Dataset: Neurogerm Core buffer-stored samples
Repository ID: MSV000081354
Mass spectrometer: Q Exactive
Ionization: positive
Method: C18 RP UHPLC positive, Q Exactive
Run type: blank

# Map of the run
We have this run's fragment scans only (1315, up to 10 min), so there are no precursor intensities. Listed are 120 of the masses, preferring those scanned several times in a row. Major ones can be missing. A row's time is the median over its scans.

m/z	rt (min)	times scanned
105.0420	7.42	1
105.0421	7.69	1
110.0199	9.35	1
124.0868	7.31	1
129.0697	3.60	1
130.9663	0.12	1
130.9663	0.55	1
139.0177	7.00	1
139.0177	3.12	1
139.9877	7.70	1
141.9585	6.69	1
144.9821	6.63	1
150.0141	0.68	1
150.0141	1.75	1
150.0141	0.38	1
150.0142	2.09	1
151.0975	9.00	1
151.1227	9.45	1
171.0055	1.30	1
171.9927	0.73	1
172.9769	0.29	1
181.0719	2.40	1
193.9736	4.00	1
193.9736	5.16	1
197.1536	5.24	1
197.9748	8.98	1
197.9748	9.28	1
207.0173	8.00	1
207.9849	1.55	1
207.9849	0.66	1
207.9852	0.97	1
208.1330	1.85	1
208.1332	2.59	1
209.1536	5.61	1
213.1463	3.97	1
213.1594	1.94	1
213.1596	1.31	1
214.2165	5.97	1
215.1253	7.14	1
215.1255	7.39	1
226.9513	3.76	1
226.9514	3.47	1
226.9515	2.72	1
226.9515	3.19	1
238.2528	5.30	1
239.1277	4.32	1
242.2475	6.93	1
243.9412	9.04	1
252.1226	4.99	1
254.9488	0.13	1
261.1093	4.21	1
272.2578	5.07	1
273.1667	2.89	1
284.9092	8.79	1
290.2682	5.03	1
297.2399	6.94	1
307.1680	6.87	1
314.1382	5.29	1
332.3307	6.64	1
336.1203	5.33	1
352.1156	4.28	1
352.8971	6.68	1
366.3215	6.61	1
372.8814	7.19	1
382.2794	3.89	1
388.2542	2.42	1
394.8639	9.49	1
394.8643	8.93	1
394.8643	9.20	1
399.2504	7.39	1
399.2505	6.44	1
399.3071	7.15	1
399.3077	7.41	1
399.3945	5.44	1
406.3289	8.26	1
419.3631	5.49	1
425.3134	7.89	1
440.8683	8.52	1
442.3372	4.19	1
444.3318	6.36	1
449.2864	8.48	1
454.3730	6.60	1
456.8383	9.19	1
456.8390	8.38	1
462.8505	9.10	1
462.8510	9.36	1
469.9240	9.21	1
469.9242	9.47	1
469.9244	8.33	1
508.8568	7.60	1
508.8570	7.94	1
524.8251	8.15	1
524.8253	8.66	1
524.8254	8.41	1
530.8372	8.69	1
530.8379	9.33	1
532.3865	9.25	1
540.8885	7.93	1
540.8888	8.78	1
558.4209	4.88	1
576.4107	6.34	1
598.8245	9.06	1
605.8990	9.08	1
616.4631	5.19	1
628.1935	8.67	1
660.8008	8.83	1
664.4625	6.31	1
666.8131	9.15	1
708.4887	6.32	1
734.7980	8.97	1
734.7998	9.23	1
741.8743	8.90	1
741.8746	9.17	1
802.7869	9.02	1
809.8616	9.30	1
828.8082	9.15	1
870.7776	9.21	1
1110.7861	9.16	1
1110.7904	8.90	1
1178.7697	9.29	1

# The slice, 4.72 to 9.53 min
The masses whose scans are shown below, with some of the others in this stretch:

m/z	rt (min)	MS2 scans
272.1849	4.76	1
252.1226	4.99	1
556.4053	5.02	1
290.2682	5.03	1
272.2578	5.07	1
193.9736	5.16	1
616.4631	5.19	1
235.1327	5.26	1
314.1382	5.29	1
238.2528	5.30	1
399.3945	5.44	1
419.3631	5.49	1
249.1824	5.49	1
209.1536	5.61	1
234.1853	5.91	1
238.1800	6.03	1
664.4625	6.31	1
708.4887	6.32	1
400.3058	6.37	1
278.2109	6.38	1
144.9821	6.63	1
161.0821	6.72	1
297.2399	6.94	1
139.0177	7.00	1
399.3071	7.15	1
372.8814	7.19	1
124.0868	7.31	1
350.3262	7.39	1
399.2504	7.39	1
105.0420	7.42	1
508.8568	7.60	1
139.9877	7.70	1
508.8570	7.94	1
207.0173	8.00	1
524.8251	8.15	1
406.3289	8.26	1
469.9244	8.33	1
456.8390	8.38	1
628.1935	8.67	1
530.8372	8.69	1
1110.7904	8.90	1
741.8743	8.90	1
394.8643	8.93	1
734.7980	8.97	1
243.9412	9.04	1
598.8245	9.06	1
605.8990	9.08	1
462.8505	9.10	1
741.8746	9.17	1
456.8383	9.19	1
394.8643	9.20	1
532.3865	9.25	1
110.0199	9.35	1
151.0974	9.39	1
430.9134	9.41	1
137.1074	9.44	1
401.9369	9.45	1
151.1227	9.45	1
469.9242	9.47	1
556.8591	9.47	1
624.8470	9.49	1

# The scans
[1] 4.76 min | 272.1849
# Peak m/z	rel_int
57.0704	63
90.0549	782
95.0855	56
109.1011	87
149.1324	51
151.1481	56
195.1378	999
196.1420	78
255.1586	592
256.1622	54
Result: Composition C14H26NO4+; not identified further.
Peaks:
  57.0704 = C4H9+
  95.0855 = C7H11+ (C7H15NO4 lost)
  109.1011 = C8H13+ (C6H13NO4 lost)
  149.1324 = C11H17+ (C3H9NO4 lost)
  151.1481 = C11H19+ (C3H7NO4 lost)
  195.1378 = C12H19O2+ (C2H7NO2 lost)
  255.1586 = C14H23O4+ (NH3 lost)

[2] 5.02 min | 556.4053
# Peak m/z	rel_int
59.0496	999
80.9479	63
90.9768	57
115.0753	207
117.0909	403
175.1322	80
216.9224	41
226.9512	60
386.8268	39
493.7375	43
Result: C27H58NO10+; most likely C27H54O10 as [M+NH4]+. No structure assigned. Likely class: Organooxygen compounds.
Ranked candidates for C27H54O10 [M+NH4]+:
  CC(O)COC(C)COC(C)COC(C)COC(C)COC(C)COC(C)COC(C)COCC1CO1 (in silico): 11%
  CC(CO)OCC(C)OCC(C)OCC(C)OCC(C)OCC(C)OCC(C)OCC(C)OCC1CO1 (in silico): 3%
  none of these: 86%
Peaks:
  59.0496 = C3H7O+
  115.0753 = C6H11O2+
  117.0909 = C6H13O2+
  175.1322 = C9H19O3+

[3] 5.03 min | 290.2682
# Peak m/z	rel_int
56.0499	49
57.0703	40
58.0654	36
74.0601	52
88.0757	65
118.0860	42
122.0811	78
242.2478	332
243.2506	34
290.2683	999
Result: C16H36NO3+; most likely C16H35NO3 as [M+H]+. No structure assigned. Likely class: Organonitrogen compounds.
Ranked candidates for C16H35NO3 [M+H]+:
  N,N-bis(2-hydroxyethyl)dodecan-1-amine oxide, CCCCCCCCCCCC[N+]([O-])(CCO)CCO: 49%
  none of these: 51%
Peaks:
  56.0499 = C3H6N+
  57.0703 = C4H9+
  58.0654 = C3H8N+
  74.0601 = C3H8NO+
  88.0757 = C4H10NO+
  118.0860 = C5H12NO2+ (C11H24O lost)
  122.0811 = C4H12NO3+ (C12H24 lost)
  242.2478 = C15H32NO+ (CH4O2 lost)
  290.2683 = C16H36NO3+ (precursor)

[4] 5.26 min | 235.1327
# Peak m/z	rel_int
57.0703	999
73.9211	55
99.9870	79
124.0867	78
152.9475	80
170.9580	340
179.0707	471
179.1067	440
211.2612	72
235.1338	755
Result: C14H19O3+; most likely C14H18O3 as [M+H]+. No structure assigned.
Peaks:
  57.0703 = C4H9+ (C10H10O3 lost)
  179.0707 = C10H11O3+ (C4H8 lost)
  179.1067 = C11H15O2+ (C3H4O lost)
  235.1338 = C14H19O3+ (precursor)

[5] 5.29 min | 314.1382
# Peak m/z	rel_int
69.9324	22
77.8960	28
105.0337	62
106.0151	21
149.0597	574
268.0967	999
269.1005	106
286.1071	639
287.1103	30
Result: Composition C18H20NO4+; not identified further. Likely class: Coumarins and derivatives.
Peaks:
  105.0337 = C7H5O+
  149.0597 = C9H9O2+ (C9H11NO2 lost)
  268.0967 = C16H14NO3+ (C2H6O lost)
  286.1071 = C16H16NO4+ (C2H4 lost)

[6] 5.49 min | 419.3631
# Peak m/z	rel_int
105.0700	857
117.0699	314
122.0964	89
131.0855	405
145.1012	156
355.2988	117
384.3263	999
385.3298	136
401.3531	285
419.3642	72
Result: C26H47N2O2+; most likely C26H46N2O2 as [M+H]+. No structure assigned.
Peaks:
  105.0700 = C8H9+
  117.0699 = C9H9+
  122.0964 = C8H12N+
  131.0855 = C10H11+
  145.1012 = C11H13+
  355.2988 = C25H39O+
  384.3263 = C26H42NO+ (H2O + NH3 lost)
  401.3531 = C26H45N2O+ (H2O lost)
  419.3642 = C26H47N2O2+ (precursor)

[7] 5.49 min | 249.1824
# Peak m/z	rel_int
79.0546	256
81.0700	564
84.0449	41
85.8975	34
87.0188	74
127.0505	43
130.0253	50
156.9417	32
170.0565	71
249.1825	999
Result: Composition C14H26NaO2+; not identified further. This ion alone may not settle the call.
Peaks:
  79.0546 = C6H7+
  81.0700 = C6H9+ (C8H17NaO2 lost)
  249.1825 = C14H26NaO2+ (precursor)

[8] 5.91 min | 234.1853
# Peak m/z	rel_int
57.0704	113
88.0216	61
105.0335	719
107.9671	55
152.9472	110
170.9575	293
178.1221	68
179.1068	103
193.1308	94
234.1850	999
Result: Composition C15H24NO+; not identified further. Likely class: Benzene and substituted derivatives.
Peaks:
  57.0704 = C4H9+ (C11H15NO lost)
  105.0335 = C7H5O+ (C8H19N lost)
  178.1221 = C11H16NO+ (C4H8 lost)
  234.1850 = C15H24NO+ (precursor)

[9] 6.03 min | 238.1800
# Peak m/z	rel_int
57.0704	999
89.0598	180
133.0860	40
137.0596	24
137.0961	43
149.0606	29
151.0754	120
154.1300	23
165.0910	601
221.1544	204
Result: Composition C14H24NO2+; not identified further.
Peaks:
  57.0704 = C4H9+ (C10H15NO2 lost)
  137.0961 = C9H13O+ (C5H11NO lost)
  151.0754 = C9H11O2+ (C5H13N lost)
  165.0910 = C10H13O2+ (C4H11N lost)
  221.1544 = C14H21O2+ (NH3 lost)

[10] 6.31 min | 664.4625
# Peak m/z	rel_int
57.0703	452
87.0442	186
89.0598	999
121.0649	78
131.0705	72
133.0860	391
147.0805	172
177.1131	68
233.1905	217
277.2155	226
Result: C34H66NO11+; most likely C34H62O11 as [M+NH4]+. No structure assigned.
Ranked candidates for C34H62O11 [M+NH4]+:
  Oxtoxynol-10, CC(C)(C)CC(C)(C)c1ccc(OCCOCCOCCOCCOCCOCCOCCOCCOCCOCCO)cc1: 48%
  CCCCCCCCc1ccc(OCCOCCOCCOCCOCCOCCOCCOCCOCCOCCO)cc1: 10%
  none of these: 42%
Peaks:
  57.0703 = C4H9+
  87.0442 = C4H7O2+
  89.0598 = C4H9O2+
  121.0649 = C8H9O+
  131.0705 = C6H11O3+
  133.0860 = C6H13O3+
  147.0805 = C10H11O+
  177.1131 = C8H17O4+
  233.1905 = C16H25O+
  277.2155 = C18H29O2+

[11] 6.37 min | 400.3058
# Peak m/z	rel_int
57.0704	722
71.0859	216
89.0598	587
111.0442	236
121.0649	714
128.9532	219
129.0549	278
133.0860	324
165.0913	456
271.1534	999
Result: C22H42NO5+; most likely C22H38O5 as [M+NH4]+. No structure assigned. Likely class: Benzene and substituted derivatives.
Ranked candidates for C22H38O5 [M+NH4]+:
  Triton X-45(n=4), CC(C)(C)CC(C)(C)c1ccc(OCCOCCOCCOCCO)cc1: 28%
  none of these: 72%
Peaks:
  57.0704 = C4H9+
  71.0859 = C5H11+
  111.0442 = C6H7O2+
  121.0649 = C8H9O+
  129.0549 = C6H9O3+
  165.0913 = C10H13O2+
  271.1534 = C14H23O5+ (C8H19N lost)

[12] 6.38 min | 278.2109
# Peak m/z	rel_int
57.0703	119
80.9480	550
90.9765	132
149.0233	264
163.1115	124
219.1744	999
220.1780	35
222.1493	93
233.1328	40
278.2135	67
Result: Composition C17H28NO2+; not identified further.
Peaks:
  57.0703 = C4H9+
  163.1115 = C11H15O+ (C6H13NO lost)
  219.1744 = C15H23O+ (C2H5NO lost)
  222.1493 = C13H20NO2+ (C4H8 lost)
  278.2135 = C17H28NO2+ (precursor)

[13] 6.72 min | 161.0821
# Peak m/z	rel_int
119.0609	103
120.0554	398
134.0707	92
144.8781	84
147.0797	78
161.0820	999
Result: Composition C8H9N4+; not identified further.
Peaks:
  119.0609 = C7H7N2+ (CH2N2 lost)
  120.0554 = C6H6N3+ (C2H3N lost)
  134.0707 = C7H8N3+ (HCN lost)
  161.0820 = C8H9N4+ (precursor)

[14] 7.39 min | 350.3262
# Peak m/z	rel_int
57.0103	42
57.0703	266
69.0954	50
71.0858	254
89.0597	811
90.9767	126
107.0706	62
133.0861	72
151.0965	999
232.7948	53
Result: C19H44NO4+; most likely C19H40O4 as [M+NH4]+. No structure assigned. Likely class: Organooxygen compounds.
Ranked candidates for C19H40O4 [M+NH4]+:
  2-[2-(2-tridecoxyethoxy)ethoxy]ethanol, CCCCCCCCCCCCCOCCOCCOCCO: 50%
  2-[2-(2-tridecan-2-yloxyethoxy)ethoxy]ethanol, CCCCCCCCCCCC(C)OCCOCCOCCO: 9%
  none of these: 41%
Peaks:
  57.0703 = C4H9+
  71.0858 = C5H11+
  107.0706 = C4H11O3+
  151.0965 = C6H15O4+ (C13H29N lost)

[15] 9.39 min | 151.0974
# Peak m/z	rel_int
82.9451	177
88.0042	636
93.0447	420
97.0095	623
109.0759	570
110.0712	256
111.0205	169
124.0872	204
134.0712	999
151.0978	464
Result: Composition C7H11N4+; not identified further.
Ranked candidates for C7H10N4 [M+H]+:
  5-ethanimidoyl-2-methylpyrimidin-4-amine, CC(=N)c1cnc(C)nc1N: 17%
  none of these: 83%
Peaks:
  93.0447 = C5H5N2+ (C2H6N2 lost)
  109.0759 = C6H9N2+ (CH2N2 lost)
  110.0712 = C5H8N3+ (C2H3N lost)
  124.0872 = C6H10N3+ (HCN lost)
  134.0712 = C7H8N3+ (NH3 lost)
  151.0978 = C7H11N4+ (precursor)

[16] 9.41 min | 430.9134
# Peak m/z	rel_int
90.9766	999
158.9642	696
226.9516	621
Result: Reads as salt cluster ion.

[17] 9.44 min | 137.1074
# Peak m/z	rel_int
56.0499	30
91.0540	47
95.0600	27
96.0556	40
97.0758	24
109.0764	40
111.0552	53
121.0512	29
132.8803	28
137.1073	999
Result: C8H13N2+; most likely C8H12N2 as [M+H]+. No structure assigned.

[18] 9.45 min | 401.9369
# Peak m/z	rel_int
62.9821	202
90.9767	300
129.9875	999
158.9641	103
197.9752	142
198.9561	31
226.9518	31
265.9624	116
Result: Reads as inorganic or metal-containing ion.

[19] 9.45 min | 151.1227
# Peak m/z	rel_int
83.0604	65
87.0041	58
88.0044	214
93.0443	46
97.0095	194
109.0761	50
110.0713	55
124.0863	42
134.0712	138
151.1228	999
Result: Best ion formula, uncertain: C9H15N2+. The call may need more than this one scan.

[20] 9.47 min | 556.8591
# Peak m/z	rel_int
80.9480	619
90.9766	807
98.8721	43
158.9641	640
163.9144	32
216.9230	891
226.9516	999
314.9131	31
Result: Reads as inorganic or metal-containing ion.

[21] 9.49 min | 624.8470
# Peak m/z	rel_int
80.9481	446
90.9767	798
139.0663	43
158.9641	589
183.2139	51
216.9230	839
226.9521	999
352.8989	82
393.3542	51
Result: Reads as inorganic or metal-containing ion.

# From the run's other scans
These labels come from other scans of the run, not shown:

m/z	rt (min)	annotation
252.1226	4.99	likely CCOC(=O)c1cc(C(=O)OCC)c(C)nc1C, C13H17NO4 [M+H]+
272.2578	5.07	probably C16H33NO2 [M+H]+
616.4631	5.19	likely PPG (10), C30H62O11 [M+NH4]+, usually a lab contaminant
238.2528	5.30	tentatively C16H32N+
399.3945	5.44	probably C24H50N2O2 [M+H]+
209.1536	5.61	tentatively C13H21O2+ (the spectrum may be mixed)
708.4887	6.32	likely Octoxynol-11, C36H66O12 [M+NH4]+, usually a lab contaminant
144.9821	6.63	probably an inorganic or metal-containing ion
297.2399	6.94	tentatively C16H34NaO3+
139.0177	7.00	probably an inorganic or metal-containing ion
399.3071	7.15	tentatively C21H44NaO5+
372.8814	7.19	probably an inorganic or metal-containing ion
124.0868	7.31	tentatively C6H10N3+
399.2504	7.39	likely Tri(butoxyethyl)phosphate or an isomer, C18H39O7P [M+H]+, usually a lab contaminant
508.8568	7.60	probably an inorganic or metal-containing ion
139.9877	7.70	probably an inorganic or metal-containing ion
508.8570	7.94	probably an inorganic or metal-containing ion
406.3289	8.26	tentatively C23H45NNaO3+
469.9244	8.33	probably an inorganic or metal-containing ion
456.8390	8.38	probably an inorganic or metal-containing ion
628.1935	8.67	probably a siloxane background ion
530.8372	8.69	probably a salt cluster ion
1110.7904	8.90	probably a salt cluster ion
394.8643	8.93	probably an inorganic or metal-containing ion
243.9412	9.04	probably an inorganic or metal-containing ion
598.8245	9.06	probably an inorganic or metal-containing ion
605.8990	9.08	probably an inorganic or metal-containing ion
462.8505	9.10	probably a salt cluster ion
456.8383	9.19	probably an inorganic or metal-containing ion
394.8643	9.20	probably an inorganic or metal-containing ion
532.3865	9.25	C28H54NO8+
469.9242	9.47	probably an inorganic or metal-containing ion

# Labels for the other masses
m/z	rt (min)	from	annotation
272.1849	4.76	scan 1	C14H26NO4+
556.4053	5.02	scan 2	probably C27H54O10 [M+NH4]+
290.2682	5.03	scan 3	probably C16H35NO3 [M+H]+
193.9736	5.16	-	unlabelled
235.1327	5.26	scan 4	probably C14H18O3 [M+H]+
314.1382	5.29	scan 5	C18H20NO4+
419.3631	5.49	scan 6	probably C26H46N2O2 [M+H]+
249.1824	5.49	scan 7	probably C14H26NaO2+
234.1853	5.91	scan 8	C15H24NO+
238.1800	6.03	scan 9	C14H24NO2+
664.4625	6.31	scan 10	probably C34H62O11 [M+NH4]+, in a PEG-type series, so probably a contaminant
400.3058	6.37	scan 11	probably C22H38O5 [M+NH4]+
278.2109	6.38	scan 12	C17H28NO2+
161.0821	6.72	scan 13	C8H9N4+
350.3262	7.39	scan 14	probably C19H40O4 [M+NH4]+
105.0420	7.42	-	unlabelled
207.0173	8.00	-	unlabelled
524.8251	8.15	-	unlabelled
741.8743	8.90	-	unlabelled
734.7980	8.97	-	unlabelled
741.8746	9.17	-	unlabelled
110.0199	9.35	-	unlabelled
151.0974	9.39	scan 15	C7H11N4+
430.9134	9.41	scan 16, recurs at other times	probably a salt cluster ion (perhaps background, or a peak's tail)
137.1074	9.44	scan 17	probably C8H12N2 [M+H]+
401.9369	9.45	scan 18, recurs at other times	probably an inorganic or metal-containing ion (perhaps background, or a peak's tail)
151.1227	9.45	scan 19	tentatively C9H15N2+
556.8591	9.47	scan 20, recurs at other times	probably an inorganic or metal-containing ion (perhaps background, or a peak's tail)
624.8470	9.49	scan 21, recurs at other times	probably an inorganic or metal-containing ion (perhaps background, or a peak's tail)